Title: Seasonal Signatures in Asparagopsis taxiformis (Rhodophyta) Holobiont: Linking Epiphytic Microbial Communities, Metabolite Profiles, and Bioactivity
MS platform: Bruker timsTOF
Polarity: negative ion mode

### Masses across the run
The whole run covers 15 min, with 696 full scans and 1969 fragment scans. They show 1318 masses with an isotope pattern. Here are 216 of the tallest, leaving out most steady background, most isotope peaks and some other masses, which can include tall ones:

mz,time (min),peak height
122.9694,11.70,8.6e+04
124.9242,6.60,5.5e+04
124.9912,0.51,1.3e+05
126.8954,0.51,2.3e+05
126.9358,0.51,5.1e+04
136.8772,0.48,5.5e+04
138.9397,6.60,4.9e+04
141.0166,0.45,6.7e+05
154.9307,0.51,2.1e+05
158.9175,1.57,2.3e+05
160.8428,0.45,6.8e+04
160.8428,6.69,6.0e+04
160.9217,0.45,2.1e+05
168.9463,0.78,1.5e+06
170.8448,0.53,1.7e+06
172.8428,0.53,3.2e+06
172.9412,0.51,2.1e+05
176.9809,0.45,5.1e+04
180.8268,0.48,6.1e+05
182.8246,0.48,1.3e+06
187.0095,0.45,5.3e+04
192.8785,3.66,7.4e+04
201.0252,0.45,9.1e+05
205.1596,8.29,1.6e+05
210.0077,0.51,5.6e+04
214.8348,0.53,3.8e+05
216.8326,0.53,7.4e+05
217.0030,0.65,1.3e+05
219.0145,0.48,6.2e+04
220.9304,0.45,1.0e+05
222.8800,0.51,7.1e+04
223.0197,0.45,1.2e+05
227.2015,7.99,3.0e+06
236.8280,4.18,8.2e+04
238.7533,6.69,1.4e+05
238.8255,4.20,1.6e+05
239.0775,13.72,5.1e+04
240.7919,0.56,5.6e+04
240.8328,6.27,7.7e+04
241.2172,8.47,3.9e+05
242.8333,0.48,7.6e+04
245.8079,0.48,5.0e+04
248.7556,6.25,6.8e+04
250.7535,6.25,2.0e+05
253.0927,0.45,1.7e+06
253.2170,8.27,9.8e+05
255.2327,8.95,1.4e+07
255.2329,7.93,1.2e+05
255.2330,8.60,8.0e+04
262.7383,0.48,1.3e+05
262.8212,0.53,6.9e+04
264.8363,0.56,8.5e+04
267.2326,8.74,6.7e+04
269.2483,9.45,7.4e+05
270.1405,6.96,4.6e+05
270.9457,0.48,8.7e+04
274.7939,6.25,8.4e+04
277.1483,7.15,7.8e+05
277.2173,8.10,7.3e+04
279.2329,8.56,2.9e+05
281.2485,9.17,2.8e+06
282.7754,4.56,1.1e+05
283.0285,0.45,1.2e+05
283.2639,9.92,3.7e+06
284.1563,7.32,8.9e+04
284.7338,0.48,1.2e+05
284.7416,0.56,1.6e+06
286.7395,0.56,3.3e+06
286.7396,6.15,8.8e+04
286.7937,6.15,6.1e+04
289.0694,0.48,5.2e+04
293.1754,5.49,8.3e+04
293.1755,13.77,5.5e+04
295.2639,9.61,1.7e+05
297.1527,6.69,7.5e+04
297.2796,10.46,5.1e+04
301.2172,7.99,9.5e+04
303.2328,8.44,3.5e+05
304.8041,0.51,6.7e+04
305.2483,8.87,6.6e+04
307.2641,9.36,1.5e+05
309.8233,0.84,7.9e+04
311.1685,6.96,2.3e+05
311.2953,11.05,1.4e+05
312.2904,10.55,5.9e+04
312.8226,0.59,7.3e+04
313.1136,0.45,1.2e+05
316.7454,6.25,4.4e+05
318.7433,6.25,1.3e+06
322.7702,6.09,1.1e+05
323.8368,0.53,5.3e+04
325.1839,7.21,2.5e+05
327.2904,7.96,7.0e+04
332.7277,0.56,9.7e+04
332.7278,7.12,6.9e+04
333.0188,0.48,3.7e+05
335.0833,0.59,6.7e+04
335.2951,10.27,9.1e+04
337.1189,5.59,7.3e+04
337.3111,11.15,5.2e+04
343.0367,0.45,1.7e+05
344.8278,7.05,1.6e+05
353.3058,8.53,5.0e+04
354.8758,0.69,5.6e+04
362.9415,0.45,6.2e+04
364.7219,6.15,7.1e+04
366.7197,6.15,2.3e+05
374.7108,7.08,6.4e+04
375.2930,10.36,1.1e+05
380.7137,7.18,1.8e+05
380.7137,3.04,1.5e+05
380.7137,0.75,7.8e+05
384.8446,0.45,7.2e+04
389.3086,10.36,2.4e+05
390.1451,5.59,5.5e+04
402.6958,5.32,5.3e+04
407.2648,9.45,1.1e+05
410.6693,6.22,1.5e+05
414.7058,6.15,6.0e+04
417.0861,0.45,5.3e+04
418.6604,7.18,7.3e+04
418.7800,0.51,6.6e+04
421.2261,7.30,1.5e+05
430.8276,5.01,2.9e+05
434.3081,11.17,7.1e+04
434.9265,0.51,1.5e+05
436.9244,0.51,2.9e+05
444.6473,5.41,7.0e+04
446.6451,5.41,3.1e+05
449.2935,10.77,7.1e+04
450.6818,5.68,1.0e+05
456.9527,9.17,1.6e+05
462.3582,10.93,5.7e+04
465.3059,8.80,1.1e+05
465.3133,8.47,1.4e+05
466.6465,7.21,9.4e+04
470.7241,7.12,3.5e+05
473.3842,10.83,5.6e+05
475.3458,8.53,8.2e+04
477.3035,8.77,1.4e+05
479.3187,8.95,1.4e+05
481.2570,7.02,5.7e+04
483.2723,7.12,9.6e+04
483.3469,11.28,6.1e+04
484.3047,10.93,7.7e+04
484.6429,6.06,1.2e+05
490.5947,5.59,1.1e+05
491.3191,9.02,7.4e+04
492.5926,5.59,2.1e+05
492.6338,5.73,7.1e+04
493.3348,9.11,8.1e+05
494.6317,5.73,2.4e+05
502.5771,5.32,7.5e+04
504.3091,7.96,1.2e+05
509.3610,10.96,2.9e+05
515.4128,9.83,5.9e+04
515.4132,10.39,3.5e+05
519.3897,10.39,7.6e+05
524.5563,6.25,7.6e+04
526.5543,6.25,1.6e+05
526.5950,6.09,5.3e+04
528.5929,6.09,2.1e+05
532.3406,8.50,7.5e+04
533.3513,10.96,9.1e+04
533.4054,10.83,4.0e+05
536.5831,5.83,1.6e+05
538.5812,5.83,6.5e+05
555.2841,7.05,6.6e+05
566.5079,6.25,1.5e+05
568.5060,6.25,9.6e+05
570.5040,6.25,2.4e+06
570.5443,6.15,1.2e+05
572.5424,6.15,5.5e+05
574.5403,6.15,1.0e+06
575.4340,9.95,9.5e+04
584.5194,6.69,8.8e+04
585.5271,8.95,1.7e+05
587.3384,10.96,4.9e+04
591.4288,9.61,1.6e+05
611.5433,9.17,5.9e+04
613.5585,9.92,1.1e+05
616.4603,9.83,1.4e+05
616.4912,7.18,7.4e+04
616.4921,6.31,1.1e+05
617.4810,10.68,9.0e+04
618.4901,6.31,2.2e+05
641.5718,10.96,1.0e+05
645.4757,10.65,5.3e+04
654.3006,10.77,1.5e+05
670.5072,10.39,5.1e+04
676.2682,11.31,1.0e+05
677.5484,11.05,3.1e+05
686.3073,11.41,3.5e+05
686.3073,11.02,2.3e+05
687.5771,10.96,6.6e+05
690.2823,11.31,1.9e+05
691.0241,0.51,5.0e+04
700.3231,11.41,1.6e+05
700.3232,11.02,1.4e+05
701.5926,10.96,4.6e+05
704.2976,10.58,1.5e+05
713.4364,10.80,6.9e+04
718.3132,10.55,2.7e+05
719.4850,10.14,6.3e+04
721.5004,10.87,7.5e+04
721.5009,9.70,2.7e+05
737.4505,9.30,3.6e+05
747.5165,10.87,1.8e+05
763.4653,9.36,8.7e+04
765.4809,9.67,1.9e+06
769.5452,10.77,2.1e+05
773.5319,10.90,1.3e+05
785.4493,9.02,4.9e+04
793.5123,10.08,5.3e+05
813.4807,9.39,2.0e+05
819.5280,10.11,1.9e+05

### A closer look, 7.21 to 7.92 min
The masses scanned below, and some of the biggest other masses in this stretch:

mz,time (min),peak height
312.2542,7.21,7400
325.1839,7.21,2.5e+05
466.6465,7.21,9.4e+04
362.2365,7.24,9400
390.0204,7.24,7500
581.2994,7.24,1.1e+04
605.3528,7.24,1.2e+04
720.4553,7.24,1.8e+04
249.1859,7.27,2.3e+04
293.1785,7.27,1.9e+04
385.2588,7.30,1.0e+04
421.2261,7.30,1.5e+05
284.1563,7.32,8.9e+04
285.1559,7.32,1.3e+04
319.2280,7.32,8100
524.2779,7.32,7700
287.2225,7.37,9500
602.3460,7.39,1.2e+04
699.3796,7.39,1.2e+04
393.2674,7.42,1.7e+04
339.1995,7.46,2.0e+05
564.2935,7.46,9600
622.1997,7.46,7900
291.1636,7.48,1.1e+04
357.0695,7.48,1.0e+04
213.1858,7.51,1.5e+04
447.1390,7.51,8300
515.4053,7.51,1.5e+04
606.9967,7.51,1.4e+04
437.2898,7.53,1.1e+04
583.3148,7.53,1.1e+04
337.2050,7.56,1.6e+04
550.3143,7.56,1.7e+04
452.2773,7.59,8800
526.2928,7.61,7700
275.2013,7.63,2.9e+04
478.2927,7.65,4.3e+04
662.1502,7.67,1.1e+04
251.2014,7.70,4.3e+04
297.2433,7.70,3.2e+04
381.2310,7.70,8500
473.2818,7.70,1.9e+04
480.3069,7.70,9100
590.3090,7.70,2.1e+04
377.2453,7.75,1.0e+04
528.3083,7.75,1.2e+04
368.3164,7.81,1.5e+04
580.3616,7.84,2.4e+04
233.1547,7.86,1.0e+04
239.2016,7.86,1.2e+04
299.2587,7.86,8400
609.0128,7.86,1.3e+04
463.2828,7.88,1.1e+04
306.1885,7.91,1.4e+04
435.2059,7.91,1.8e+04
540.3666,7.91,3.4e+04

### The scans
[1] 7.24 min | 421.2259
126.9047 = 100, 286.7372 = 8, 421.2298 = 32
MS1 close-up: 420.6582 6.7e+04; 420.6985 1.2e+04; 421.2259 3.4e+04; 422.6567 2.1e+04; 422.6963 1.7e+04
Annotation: Ion formula probably C20H37O7S-. This scan alone may not settle the call. Much of the strong signal is not assigned to this ion. The spectrum may be mixed.

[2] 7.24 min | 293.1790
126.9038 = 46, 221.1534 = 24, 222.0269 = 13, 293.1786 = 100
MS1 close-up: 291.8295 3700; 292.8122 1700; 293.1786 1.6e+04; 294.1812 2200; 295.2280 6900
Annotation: Ion formula C14H29O4S-; adduct and structure open. This scan alone may not settle the call.

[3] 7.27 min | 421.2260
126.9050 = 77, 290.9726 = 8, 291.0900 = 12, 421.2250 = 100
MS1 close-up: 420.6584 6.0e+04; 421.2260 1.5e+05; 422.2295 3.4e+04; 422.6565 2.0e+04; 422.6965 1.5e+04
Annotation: Ion formula probably C20H37O7S-. This scan alone may not settle the call.

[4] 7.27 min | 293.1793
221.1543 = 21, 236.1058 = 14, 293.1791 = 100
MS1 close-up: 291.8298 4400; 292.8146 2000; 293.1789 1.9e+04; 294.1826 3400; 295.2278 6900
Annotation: Ion formula C14H29O4S-; adduct and structure open. This scan alone may not settle the call. Confidence 0.96.
Assigned peaks: m/z 221.1543 C14H21O2- | m/z 293.1791 C14H29O4S- (precursor)
Ranked candidates for C14H30O4S [M-H]-: sodium-tetradecyl-sulfate, CCCCC(CC)CCC(CC(C)C)OS(=O)(=O)O: 0.31 | Myristyl sulfate, CCCCCCCCCCCCCCOS(=O)(=O)O: 0.03 | none of these: 0.66

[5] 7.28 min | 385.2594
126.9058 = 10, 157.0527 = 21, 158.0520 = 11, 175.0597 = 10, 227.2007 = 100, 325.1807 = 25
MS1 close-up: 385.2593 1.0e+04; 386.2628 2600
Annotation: Ion formula probably C21H37O6-.

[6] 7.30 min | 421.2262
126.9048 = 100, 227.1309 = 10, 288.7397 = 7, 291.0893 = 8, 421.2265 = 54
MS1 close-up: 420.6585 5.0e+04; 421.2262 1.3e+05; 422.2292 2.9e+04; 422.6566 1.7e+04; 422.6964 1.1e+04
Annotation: Ion formula probably C20H37O7S-. This scan alone may not settle the call. Much of the strong signal is not assigned to this ion.

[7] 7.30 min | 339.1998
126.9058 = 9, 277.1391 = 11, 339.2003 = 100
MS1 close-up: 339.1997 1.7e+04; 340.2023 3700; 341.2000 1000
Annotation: Ion formula probably C19H31O3S-. This scan alone may not settle the call.

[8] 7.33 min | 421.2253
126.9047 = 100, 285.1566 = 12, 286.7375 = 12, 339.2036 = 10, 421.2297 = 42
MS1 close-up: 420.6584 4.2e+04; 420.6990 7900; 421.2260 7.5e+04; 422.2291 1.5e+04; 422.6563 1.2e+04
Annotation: Ion formula probably C20H37O7S-. This scan alone may not settle the call. Much of the strong signal is not assigned to this ion.

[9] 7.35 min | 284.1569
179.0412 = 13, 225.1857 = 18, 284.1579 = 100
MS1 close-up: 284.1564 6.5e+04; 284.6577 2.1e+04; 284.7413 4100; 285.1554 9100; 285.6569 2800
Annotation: Reads as multiply charged ion. Another ion of the same compound would help confirm this. Confidence 0.90.

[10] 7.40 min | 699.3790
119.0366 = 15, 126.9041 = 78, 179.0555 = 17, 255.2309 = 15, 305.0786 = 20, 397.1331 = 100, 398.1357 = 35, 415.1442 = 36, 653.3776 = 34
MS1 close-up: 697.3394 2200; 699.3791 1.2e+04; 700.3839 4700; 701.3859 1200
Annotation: Ion formula probably C32H59O16-. Another ion of the same compound would help confirm this.

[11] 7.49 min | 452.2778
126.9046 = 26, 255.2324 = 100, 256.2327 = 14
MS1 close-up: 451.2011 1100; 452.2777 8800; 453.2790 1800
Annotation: A weak lead: LPE 16:0, C21H44NO7P, [M-H]-. Confidence 0.65.
Assigned peaks: m/z 255.2324 C16H31O2-

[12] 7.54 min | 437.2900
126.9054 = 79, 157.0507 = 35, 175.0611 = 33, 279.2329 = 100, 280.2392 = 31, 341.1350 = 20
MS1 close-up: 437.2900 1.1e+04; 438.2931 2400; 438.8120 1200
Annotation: Ion formula probably C25H41O6-. Confidence 0.56.
Assigned peaks: m/z 157.0507 C7H9O4- | m/z 175.0611 C7H11O5- | m/z 279.2329 C18H31O2-

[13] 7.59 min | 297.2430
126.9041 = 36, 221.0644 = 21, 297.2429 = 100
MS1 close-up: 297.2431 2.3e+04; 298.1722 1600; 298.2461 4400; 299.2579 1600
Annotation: Ion formula C18H33O3-; adduct and structure open. This scan alone may not settle the call.

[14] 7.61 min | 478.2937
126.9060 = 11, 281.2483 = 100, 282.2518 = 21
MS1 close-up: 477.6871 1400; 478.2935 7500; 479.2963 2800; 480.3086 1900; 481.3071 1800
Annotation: A weak lead: LPE 18:1, C23H46NO7P, [M-H]-. Confidence 0.54.
Assigned peaks: m/z 281.2483 C18H33O2-

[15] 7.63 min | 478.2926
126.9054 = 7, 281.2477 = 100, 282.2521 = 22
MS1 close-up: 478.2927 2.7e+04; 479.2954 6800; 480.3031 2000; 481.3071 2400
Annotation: Ion formula probably C23H45NO7P-. The call may need more than this one scan. Confidence 0.57.
Assigned peaks: m/z 281.2477 C18H33O2-

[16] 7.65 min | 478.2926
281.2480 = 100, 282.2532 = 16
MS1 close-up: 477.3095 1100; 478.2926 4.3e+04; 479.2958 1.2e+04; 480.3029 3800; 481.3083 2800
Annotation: lysophosphatidylethanolamine; LPE 18:1; C23H46NO7P; [M-H]-. Double-bond position and branching are not determined.
Assigned peaks: m/z 281.2480 C18H33O2-

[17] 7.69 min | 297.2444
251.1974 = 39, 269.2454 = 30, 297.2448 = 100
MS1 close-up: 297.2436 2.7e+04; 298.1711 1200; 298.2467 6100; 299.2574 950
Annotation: Ion formula C18H33O3-; adduct and structure open. This scan alone may not settle the call.

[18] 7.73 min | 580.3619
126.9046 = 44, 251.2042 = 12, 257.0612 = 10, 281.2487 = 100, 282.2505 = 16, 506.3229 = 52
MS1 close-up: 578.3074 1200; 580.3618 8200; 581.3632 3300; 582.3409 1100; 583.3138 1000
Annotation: A weak lead: LPC 18:1, C26H52NO7P, [M+CH3COO]-.

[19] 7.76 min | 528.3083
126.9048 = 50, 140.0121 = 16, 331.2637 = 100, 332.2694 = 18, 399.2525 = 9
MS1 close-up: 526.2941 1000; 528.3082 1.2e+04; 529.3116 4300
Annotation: Fragments are those of a lysophosphatidylethanolamine. Mass fits LPE 22:4, C27H48NO7P, as [M-H]-.
Assigned peaks: m/z 140.0121 C2H7NO4P- | m/z 331.2637 C22H35O2- | m/z 399.2525 C18H40O7P-

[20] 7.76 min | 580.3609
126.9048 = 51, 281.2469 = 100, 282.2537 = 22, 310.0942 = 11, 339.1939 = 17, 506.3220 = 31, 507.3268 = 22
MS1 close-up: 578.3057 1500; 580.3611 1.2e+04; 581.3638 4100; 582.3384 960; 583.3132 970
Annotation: Ion formula C28H55NO9P-; adduct and structure open. This scan alone may not settle the call.

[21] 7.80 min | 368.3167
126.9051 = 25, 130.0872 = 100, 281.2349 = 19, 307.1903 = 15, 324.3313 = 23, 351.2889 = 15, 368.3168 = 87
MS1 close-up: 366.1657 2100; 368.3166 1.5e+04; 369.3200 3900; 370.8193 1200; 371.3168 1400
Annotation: Ion C22H42NO3-, likely [M-H]- of C22H43NO3; structure open. Confidence 0.94.
Assigned peaks: m/z 130.0872 C6H12NO2- | m/z 368.3168 C22H42NO3- (precursor)
Ranked candidates for C22H43NO3 [M-H]-: Leu-C16:0, CCCCCCCCCCCCCCCC(=O)NC(CC(C)C)C(=O)O: 0.21 | N-Palmitoyl isoleucine, CCCCCCCCCCCCCCCC(=O)NC(C(=O)O)C(C)CC: 0.09 | 6-(hexadecanoylamino)hexanoic acid, CCCCCCCCCCCCCCCC(=O)NCCCCCC(=O)O: 0.05 | none of these: 0.65

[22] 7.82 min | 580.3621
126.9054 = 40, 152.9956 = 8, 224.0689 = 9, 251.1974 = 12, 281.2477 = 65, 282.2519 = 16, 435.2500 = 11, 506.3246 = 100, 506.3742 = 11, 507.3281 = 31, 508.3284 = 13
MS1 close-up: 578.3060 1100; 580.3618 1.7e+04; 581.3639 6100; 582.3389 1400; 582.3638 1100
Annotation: A weak lead: LPC 18:1, C26H52NO7P, [M+CH3COO]-. Confidence 0.63.
Assigned peaks: m/z 152.9956 C3H6O5P- | m/z 224.0689 C7H15NO5P- | m/z 281.2477 C18H33O2- | m/z 506.3246 C25H49NO7P- loss of C3H6O2

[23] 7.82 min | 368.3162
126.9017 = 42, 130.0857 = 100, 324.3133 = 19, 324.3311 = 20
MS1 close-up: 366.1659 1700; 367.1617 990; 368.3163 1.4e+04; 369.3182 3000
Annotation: Ion formula C22H42NO3-; adduct and structure open. This scan alone may not settle the call. Much of the strong signal is not assigned to this ion.

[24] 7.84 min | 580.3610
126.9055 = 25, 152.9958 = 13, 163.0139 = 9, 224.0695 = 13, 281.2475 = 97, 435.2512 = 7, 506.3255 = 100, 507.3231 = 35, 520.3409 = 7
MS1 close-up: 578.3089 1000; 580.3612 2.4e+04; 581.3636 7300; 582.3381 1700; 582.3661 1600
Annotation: A weak lead: LPC 18:1, C26H52NO7P, [M+CH3COO]-.

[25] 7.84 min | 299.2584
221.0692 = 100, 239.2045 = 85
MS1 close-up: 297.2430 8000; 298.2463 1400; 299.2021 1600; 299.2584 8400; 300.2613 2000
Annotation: Ion formula probably C18H35O3-. This scan alone may not settle the call. Much of the strong signal is not assigned to this ion.

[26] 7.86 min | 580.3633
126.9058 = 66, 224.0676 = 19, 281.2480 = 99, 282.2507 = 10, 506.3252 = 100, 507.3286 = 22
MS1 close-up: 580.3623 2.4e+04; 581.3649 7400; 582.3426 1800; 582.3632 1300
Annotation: A weak lead: LPC 18:1, C26H52NO7P, [M+CH3COO]-. Confidence 0.64.
Assigned peaks: m/z 281.2480 C18H33O2- | m/z 506.3252 C25H49NO7P- loss of C3H6O2

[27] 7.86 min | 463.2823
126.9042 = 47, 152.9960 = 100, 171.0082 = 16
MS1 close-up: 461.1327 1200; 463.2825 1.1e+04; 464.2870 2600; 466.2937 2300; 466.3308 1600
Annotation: Likely the lipid LPA 20:1 (C23H45O7P, [M-H]-). Confidence 0.82.
Assigned peaks: m/z 152.9960 C3H6O5P-

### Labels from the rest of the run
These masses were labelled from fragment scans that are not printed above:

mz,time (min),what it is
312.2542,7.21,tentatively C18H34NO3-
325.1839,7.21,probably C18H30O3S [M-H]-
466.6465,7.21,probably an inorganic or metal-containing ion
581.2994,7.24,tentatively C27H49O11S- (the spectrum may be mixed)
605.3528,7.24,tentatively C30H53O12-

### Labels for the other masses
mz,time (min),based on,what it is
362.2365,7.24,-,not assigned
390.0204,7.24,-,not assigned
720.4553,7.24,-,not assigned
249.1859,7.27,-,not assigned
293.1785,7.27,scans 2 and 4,probably C14H29O4S-
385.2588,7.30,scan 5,tentatively C21H37O6-
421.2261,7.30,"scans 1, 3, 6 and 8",tentatively C20H37O7S- (the spectrum may be mixed)
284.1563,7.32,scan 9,probably a multiply charged ion
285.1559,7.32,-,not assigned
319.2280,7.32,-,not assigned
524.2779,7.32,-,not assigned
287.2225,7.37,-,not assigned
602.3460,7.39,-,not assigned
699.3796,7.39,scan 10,tentatively C32H59O16-
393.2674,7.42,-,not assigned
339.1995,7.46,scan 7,tentatively C19H31O3S-
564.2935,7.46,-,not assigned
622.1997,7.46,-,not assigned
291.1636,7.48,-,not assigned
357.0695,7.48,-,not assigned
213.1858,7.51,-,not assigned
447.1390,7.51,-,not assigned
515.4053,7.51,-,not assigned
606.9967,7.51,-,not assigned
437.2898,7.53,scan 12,tentatively C25H41O6-
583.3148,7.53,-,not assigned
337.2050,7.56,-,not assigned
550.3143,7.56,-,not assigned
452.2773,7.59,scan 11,"tentatively LPE 16:0, C21H44NO7P [M-H]-"
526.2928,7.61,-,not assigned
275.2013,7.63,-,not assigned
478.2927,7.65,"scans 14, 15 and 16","LPE 18:1, C23H46NO7P [M-H]-"
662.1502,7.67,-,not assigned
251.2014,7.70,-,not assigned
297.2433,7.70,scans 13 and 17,probably C18H33O3-
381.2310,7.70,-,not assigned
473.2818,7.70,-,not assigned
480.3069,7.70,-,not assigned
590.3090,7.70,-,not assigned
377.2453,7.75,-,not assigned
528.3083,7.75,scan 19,"LPE 22:4, C27H48NO7P [M-H]-"
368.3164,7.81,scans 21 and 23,probably C22H43NO3 [M-H]-
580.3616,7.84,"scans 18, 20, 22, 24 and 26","tentatively LPC 18:1, C26H52NO7P [M+CH3COO]-"
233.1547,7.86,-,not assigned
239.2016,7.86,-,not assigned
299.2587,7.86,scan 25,tentatively C18H35O3- (the spectrum may be mixed)
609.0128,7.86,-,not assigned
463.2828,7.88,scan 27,"likely LPA 20:1, C23H45O7P [M-H]-"
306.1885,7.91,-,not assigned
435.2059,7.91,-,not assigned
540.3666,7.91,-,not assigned